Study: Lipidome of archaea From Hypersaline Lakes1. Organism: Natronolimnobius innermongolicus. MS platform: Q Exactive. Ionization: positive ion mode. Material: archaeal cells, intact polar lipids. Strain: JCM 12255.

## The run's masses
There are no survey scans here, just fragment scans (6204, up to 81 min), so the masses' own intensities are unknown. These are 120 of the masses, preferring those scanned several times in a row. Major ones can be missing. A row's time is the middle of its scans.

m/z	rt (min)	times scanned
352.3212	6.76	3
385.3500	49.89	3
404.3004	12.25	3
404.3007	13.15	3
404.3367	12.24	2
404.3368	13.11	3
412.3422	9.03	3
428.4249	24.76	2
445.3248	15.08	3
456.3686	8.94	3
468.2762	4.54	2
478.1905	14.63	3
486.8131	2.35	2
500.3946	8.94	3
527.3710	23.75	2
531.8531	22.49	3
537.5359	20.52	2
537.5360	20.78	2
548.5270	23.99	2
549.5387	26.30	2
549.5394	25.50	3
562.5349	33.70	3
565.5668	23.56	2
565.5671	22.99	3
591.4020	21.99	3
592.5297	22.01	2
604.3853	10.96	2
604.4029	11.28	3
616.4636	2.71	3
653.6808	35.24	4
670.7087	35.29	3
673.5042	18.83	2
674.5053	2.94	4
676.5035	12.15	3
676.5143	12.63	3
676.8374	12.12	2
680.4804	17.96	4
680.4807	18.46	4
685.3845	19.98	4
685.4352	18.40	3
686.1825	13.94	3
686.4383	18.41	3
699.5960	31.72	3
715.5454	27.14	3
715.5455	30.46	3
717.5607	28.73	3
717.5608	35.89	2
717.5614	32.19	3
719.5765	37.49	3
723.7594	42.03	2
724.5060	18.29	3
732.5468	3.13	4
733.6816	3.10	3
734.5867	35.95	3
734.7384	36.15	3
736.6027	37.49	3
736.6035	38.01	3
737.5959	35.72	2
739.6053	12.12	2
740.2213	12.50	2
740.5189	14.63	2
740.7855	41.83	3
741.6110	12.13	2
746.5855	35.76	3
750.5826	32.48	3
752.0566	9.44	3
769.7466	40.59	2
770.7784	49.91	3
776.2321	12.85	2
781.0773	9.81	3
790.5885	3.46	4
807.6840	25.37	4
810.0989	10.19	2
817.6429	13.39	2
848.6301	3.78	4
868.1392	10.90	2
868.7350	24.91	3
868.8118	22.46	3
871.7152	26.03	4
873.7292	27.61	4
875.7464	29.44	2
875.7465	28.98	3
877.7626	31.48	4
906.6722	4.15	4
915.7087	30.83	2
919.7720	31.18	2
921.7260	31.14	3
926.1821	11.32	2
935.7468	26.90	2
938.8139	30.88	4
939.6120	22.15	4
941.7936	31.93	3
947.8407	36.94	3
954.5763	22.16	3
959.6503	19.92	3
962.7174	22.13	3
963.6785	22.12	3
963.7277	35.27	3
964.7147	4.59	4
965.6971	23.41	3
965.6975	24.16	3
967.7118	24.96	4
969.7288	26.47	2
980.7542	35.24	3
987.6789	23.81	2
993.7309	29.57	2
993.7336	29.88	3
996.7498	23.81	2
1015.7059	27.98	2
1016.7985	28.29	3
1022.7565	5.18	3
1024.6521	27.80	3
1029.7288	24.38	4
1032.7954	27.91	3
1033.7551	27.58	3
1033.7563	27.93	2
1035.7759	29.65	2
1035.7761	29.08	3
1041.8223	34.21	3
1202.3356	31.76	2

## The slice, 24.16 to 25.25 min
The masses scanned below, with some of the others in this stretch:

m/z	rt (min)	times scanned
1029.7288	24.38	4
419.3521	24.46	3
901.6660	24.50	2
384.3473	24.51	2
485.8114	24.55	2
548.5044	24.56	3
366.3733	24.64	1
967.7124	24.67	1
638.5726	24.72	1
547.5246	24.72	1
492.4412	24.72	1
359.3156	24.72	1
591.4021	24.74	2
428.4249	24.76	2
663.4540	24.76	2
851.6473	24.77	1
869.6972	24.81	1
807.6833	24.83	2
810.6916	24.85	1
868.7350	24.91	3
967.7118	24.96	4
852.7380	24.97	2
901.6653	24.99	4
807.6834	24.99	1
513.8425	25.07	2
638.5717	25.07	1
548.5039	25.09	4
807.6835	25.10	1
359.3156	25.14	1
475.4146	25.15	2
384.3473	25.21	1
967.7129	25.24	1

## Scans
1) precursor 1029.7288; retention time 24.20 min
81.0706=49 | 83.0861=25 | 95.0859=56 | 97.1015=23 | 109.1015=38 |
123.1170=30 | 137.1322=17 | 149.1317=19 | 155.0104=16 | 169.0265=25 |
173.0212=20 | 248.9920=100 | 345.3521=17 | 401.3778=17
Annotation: By mass alone: 123.1170 C9H15+, 109.1015 C8H13+, 97.1015 C7H13+, 95.0859 C7H11+, 83.0861 C6H11+, 81.0706 C6H9+. Formula: undetermined. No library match.

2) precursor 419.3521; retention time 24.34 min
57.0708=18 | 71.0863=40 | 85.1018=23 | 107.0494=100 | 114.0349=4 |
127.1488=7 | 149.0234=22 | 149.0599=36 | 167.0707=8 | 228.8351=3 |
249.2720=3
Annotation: C27H47O3+; most likely C27H46O3 as [M+H]+. No structure assigned.
Assigned peaks: 57.0708 C4H9+; 71.0863 C5H11+; 85.1018 C6H13+; 107.0494 C7H7O+; 127.1488 C9H19+; 149.0599 C9H9O2+; 167.0707 C9H11O3+
Structure candidates for C27H46O3 [M+H]+, most likely first: octadecyl 3-(4-hydroxyphenyl)propanoate, CCCCCCCCCCCCCCCCCCOC(=O)CCc1ccc(O)cc1: 29%; not listed: 71%

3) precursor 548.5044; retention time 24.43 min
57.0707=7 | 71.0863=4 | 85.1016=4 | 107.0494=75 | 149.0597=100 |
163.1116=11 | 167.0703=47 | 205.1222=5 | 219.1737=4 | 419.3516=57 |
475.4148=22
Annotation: [M+NH4]+ of C35H62O3; probably Irganox 1076, CCCCCCCCCCCCCCCCCCOC(=O)CCc1cc(C(C)(C)C)c(O)c(C(C)(C)C)c1 or a near isomer. Likely class: Fatty Acyls.
Assigned peaks: 57.0707 C4H9+; 71.0863 C5H11+; 107.0494 C7H7O+; 149.0597 C9H9O2+; 163.1116 C11H15O+; 167.0703 C9H11O3+

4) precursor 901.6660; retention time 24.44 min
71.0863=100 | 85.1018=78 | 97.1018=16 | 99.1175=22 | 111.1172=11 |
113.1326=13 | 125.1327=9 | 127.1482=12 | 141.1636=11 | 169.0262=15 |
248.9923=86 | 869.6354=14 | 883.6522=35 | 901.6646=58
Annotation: By mass alone: 127.1482 C9H19+, 125.1327 C9H17+, 113.1326 C8H17+, 111.1172 C8H15+, 99.1175 C7H15+, 97.1018 C7H13+, 85.1018 C6H13+, 71.0863 C5H11+. Formula: undetermined. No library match.

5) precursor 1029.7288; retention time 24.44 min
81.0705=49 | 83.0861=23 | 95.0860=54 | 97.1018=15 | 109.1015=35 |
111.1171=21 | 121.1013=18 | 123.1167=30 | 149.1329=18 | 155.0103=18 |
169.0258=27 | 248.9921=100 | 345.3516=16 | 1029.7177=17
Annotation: By mass alone: 169.0258 C6H5N2O4+, 149.1329 C11H17+, 121.1013 C9H13+, 111.1171 C8H15+, 109.1015 C8H13+, 97.1018 C7H13+, 95.0860 C7H11+, 83.0861 C6H11+, 81.0705 C6H9+. Formula: undetermined. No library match.

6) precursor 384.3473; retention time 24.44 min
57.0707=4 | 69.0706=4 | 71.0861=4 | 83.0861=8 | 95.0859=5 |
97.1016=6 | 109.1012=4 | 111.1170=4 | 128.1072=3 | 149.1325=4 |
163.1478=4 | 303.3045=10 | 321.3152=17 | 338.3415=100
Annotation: The ion is C23H46NO3+.

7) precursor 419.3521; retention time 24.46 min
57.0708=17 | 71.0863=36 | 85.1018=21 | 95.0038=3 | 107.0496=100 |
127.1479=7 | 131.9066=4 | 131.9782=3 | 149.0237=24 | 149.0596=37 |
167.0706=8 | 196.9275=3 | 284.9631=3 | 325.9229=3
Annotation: C27H47O3+; most likely C27H46O3 as [M+H]+. No structure assigned. Likely class: Fatty Acyls.
Assigned peaks: 57.0708 C4H9+; 71.0863 C5H11+; 85.1018 C6H13+; 107.0496 C7H7O+; 127.1479 C9H19+; 149.0596 C9H9O2+; 167.0706 C9H11O3+
Structure candidates for C27H46O3 [M+H]+, most likely first: octadecyl 3-(4-hydroxyphenyl)propanoate, CCCCCCCCCCCCCCCCCCOC(=O)CCc1ccc(O)cc1: 29%; not listed: 71%

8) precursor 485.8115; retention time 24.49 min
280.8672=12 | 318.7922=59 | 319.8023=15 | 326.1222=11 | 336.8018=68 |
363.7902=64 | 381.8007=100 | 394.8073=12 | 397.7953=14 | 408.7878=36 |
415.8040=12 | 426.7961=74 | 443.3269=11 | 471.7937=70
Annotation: Likely inorganic or metal-containing ion.

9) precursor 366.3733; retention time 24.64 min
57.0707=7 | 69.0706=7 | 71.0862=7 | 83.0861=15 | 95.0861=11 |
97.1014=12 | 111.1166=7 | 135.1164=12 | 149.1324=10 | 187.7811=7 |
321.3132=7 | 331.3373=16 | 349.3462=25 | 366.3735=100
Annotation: The ion is C24H48NO+.
Assigned peaks: 57.0707 C4H9+; 69.0706 C5H9+; 71.0862 C5H11+; 83.0861 C6H11+; 95.0861 C7H11+; 97.1014 C7H13+; 111.1166 C8H15+; 149.1324 C11H17+; 331.3373 C24H43+ loss of H2O + NH3; 366.3735 C24H48NO+ (precursor)

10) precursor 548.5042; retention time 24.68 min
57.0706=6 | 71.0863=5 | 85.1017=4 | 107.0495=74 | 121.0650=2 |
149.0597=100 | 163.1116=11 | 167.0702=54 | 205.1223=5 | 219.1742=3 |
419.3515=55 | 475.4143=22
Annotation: [M+NH4]+ of C35H62O3; probably Irganox 1076, CCCCCCCCCCCCCCCCCCOC(=O)CCc1cc(C(C)(C)C)c(O)c(C(C)(C)C)c1 or a near isomer. Likely class: Fatty Acyls.
Assigned peaks: 57.0706 C4H9+; 71.0863 C5H11+; 107.0495 C7H7O+; 149.0597 C9H9O2+; 163.1116 C11H15O+; 167.0702 C9H11O3+

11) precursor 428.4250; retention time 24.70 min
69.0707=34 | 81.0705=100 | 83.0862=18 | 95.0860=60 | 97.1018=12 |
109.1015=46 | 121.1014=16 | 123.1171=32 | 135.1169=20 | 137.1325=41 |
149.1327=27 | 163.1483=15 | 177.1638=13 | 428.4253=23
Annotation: The ion is C30H54N+.
Assigned peaks: 69.0707 C5H9+; 81.0705 C6H9+; 83.0862 C6H11+; 95.0860 C7H11+; 97.1018 C7H13+; 109.1015 C8H13+; 121.1014 C9H13+; 123.1171 C9H15+; 135.1169 C10H15+; 137.1325 C10H17+; 149.1327 C11H17+; 163.1483 C12H19+; 177.1638 C13H21+; 428.4253 C30H54N+ (precursor)

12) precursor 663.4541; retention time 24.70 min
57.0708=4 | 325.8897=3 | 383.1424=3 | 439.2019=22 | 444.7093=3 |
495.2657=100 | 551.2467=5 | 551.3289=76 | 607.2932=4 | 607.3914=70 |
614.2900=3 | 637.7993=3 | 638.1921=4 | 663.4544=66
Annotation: Tentative composition C42H64O4P+. This spectrum alone may not be enough to confirm it.

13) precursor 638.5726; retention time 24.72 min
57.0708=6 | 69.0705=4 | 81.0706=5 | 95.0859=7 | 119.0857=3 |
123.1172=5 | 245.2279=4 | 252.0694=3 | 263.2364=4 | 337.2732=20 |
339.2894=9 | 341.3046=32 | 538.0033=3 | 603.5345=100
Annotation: Lipid: DG 36:2 (C39H72O5, [M+NH4]+).
Assigned peaks: 57.0708 C4H9+; 81.0706 C6H9+; 95.0859 C7H11+; 123.1172 C9H15+

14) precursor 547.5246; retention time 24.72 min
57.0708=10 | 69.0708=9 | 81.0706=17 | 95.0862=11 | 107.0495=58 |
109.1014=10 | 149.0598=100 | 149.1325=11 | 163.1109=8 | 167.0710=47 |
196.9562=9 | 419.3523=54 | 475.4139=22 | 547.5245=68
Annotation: By mass alone: 109.1014 C8H13+, 107.0495 C7H7O+, 95.0862 C7H11+, 81.0706 C6H9+. Formula: undetermined. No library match.

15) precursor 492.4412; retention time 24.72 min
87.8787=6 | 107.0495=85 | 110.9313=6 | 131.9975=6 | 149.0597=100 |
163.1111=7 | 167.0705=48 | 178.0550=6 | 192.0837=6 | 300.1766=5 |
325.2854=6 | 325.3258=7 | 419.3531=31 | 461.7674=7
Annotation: The ion is C31H58NO3+. Another ion of the same compound would help confirm this.
Assigned peaks: 107.0495 C7H7O+; 149.0597 C9H9O2+; 167.0705 C9H11O3+; 419.3531 C27H47O3+ loss of C4H11N

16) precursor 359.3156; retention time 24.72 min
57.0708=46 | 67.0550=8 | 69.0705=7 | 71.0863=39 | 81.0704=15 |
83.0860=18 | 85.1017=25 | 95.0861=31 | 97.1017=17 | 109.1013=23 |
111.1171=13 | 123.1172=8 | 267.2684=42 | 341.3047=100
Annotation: Probably MG 18:0, C21H42O4, as [M+H]+.
Assigned peaks: 57.0708 C4H9+; 67.0550 C5H7+; 69.0705 C5H9+; 71.0863 C5H11+; 81.0704 C6H9+; 83.0860 C6H11+; 85.1017 C6H13+; 95.0861 C7H11+; 97.1017 C7H13+; 109.1013 C8H13+; 111.1171 C8H15+; 123.1172 C9H15+

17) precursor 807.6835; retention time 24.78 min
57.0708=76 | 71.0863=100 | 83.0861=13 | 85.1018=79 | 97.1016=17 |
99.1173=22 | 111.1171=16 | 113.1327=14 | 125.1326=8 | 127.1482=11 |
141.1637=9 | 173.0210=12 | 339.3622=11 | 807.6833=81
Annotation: Tentatively 3-[glycerolylphosphonyl]-[1,2-di-phytanyl]glycerol, CC(C)CCCC(C)CCCC(C)CCCC(C)CCOCC(COP(=O)(O)OCC(O)CO)OCCC(C)CCCC(C)CCCC(C)CCCC(C)C or a related isomer (C46H95O8P, [M+H]+).
Assigned peaks: 57.0708 C4H9+; 71.0863 C5H11+; 83.0861 C6H11+; 85.1018 C6H13+; 97.1016 C7H13+; 99.1173 C7H15+; 111.1171 C8H15+; 113.1327 C8H17+; 125.1326 C9H17+; 127.1482 C9H19+; 141.1637 C10H21+; 173.0210 C3H10O6P+; 807.6833 C46H96O8P+ (precursor)
Structure candidates for C46H95O8P [M+H]+, most likely first: 3-[glycerolylphosphonyl]-[1,2-di-phytanyl]glycerol, CC(C)CCCC(C)CCCC(C)CCCC(C)CCOCC(COP(=O)(O)OCC(O)CO)OCCC(C)CCCC(C)CCCC(C)CCCC(C)C: 42%; not listed: 58%

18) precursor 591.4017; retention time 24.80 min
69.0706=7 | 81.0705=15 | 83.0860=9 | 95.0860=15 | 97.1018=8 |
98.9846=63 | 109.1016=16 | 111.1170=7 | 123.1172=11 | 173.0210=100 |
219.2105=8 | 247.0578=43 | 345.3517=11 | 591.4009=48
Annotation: Tentative composition C31H60O8P+.
Assigned peaks: 69.0706 C5H9+; 81.0705 C6H9+; 83.0860 C6H11+; 95.0860 C7H11+; 97.1018 C7H13+; 98.9846 H4O4P+; 109.1016 C8H13+; 111.1170 C8H15+; 123.1172 C9H15+; 173.0210 C3H10O6P+; 591.4009 C31H60O8P+ (precursor)

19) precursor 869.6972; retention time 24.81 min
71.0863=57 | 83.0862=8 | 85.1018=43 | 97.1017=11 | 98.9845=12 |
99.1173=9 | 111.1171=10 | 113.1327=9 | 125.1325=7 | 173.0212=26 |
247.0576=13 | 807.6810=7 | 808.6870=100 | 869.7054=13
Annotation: By mass alone: 113.1327 C8H17+, 111.1171 C8H15+, 99.1173 C7H15+, 97.1017 C7H13+, 85.1018 C6H13+, 83.0862 C6H11+, 71.0863 C5H11+. Formula: undetermined. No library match.

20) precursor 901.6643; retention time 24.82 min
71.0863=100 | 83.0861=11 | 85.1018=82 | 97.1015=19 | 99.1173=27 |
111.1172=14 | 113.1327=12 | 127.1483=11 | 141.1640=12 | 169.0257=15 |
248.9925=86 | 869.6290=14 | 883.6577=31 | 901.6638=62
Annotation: Precursor loses H2O to 883.6577. By mass alone: 169.0257 C6H5N2O4+, 141.1640 C10H21+, 127.1483 C9H19+, 113.1327 C8H17+, 111.1172 C8H15+, 99.1173 C7H15+, 97.1015 C7H13+, 85.1018 C6H13+, 83.0861 C6H11+, 71.0863 C5H11+. Formula: undetermined. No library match.

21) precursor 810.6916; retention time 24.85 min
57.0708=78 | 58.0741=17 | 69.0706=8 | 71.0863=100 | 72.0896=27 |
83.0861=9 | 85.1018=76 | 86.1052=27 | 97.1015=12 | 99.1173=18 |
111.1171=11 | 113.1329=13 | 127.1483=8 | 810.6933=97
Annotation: By mass alone: 127.1483 C9H19+, 113.1329 C8H17+, 111.1171 C8H15+, 99.1173 C7H15+, 97.1015 C7H13+, 85.1018 C6H13+, 83.0861 C6H11+, 71.0863 C5H11+, 69.0706 C5H9+. Formula: undetermined. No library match.

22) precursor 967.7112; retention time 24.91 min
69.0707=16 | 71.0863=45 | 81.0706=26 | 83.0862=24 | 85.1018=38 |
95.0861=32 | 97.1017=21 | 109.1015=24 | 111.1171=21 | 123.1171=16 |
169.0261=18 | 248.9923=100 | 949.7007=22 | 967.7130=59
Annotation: By mass alone: 123.1171 C9H15+, 111.1171 C8H15+, 109.1015 C8H13+, 97.1017 C7H13+, 95.0861 C7H11+, 85.1018 C6H13+, 83.0862 C6H11+, 81.0706 C6H9+, 71.0863 C5H11+, 69.0707 C5H9+. Formula: undetermined. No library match.

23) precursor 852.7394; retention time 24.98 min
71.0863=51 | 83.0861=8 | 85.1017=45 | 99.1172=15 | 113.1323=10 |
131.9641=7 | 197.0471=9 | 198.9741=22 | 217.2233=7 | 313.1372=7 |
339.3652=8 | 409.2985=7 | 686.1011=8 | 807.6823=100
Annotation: By mass alone: 99.1172 C7H15+, 85.1017 C6H13+, 83.0861 C6H11+, 71.0863 C5H11+. Formula: undetermined. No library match.

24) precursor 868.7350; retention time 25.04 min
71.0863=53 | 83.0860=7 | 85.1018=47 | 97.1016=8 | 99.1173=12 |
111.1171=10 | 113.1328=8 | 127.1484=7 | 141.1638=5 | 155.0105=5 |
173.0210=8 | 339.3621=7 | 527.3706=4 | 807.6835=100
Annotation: By mass alone: 127.1484 C9H19+, 113.1328 C8H17+, 111.1171 C8H15+, 99.1173 C7H15+, 97.1016 C7H13+, 85.1018 C6H13+, 83.0860 C6H11+, 71.0863 C5H11+. Formula: undetermined. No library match.

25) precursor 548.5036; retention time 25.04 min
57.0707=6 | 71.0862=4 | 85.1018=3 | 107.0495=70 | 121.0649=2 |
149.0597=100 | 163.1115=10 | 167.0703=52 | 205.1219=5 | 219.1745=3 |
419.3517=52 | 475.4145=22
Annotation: [M+NH4]+ of C35H62O3; probably Irganox 1076, CCCCCCCCCCCCCCCCCCOC(=O)CCc1cc(C(C)(C)C)c(O)c(C(C)(C)C)c1 or a near isomer. Likely class: Fatty Acyls.
Assigned peaks: 57.0707 C4H9+; 107.0495 C7H7O+; 149.0597 C9H9O2+; 167.0703 C9H11O3+

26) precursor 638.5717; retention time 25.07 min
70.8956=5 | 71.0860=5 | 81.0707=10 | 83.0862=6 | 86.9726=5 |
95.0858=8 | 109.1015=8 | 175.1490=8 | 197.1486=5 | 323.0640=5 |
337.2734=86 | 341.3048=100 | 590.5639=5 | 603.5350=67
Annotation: diacylglycerol; DG 18:0_18:2; C39H72O5; [M+NH4]+.
Assigned peaks: 71.0860 C5H11+; 81.0707 C6H9+; 83.0862 C6H11+; 95.0858 C7H11+; 109.1015 C8H13+; 175.1490 C13H19+

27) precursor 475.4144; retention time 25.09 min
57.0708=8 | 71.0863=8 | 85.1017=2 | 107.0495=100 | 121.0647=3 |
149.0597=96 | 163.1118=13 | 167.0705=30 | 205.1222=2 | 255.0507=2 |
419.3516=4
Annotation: [M+H]+ of C31H54O3; probably octadecyl 3-(3-tert-butyl-4-hydroxyphenyl)propanoate, CCCCCCCCCCCCCCCCCCOC(=O)CCc1ccc(O)c(C(C)(C)C)c1 or a near isomer. Likely class: Fatty Acyls.
Assigned peaks: 57.0708 C4H9+; 71.0863 C5H11+; 107.0495 C7H7O+; 149.0597 C9H9O2+; 163.1118 C11H15O+; 167.0705 C9H11O3+

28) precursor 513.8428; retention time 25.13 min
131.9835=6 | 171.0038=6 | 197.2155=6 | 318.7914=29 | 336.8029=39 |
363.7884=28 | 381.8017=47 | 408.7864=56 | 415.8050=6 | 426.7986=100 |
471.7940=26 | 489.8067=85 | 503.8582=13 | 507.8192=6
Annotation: Likely inorganic or metal-containing ion.

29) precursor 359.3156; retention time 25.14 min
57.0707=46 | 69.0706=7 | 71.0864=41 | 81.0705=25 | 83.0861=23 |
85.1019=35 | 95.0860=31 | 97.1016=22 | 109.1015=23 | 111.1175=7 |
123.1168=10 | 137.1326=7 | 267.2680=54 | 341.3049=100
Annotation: Probably MG 18:0, C21H42O4, as [M+H]+.
Assigned peaks: 57.0707 C4H9+; 69.0706 C5H9+; 71.0864 C5H11+; 81.0705 C6H9+; 83.0861 C6H11+; 85.1019 C6H13+; 95.0860 C7H11+; 97.1016 C7H13+; 109.1015 C8H13+; 111.1175 C8H15+; 123.1168 C9H15+; 137.1326 C10H17+

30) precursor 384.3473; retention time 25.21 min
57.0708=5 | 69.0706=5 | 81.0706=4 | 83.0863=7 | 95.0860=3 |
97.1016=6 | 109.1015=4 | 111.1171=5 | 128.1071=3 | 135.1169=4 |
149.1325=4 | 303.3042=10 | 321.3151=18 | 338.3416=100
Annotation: The ion is C23H46NO3+.

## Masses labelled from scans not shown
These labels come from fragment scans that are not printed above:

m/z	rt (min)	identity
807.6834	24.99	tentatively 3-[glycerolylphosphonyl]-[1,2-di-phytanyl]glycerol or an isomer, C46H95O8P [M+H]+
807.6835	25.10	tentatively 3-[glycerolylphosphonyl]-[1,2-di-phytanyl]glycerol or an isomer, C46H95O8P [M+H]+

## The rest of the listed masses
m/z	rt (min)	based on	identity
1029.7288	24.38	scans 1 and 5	not assigned
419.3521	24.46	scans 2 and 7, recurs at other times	probably C27H46O3 [M+H]+ (perhaps background, or a peak's tail)
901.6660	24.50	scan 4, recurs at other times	not assigned (perhaps background, or a peak's tail)
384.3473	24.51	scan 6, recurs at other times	probably C23H46NO3+ (perhaps background, or a peak's tail)
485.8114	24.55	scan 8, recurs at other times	probably an inorganic or metal-containing ion (perhaps background, or a peak's tail)
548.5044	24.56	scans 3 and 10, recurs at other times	likely Irganox 1076 or an isomer, C35H62O3 [M+NH4]+, usually a lab contaminant (perhaps background, or a peak's tail)
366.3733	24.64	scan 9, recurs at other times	C24H48NO+ (perhaps background, or a peak's tail)
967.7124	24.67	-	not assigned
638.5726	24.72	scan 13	DG 36:2, C39H72O5 [M+NH4]+
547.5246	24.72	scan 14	not assigned
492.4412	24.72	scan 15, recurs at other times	probably C31H58NO3+ (perhaps background, or a peak's tail)
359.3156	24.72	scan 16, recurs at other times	likely MG 18:0, C21H42O4 [M+H]+ (perhaps background, or a peak's tail)
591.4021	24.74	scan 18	tentatively C31H60O8P+
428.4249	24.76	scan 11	C30H54N+
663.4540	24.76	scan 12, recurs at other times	tentatively C42H64O4P+ (perhaps background, or a peak's tail)
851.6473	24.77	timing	probably [M+2Na-H]+ of the molecule that gives 807.6833 (C46H95O8P)
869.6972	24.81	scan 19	not assigned
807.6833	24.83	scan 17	tentatively 3-[glycerolylphosphonyl]-[1,2-di-phytanyl]glycerol or an isomer, C46H95O8P [M+H]+
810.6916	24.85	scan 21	not assigned
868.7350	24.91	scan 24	not assigned
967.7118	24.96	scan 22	not assigned
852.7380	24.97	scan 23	not assigned
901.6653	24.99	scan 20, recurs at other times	not assigned (perhaps background, or a peak's tail)
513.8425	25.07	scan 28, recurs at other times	probably an inorganic or metal-containing ion (perhaps background, or a peak's tail)
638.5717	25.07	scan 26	DG 18:0_18:2, C39H72O5 [M+NH4]+
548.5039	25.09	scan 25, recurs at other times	likely Irganox 1076 or an isomer, C35H62O3 [M+NH4]+, usually a lab contaminant (perhaps background, or a peak's tail)
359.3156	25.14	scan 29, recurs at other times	likely MG 18:0, C21H42O4 [M+H]+ (perhaps background, or a peak's tail)
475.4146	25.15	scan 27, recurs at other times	likely octadecyl 3-(3-tert-butyl-4-hydroxyphenyl)propanoate or an isomer, C31H54O3 [M+H]+, usually a lab contaminant (perhaps background, or a peak's tail)
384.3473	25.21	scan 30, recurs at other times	probably C23H46NO3+ (perhaps background, or a peak's tail)
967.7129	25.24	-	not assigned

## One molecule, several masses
- At 24.83 min, 2 masses probably come from one molecule, tentatively 3-[glycerolylphosphonyl]-[1,2-di-phytanyl]glycerol or an isomer (C46H95O8P): 807.6833 [M+H]+ and 851.6473 [M+2Na-H]+.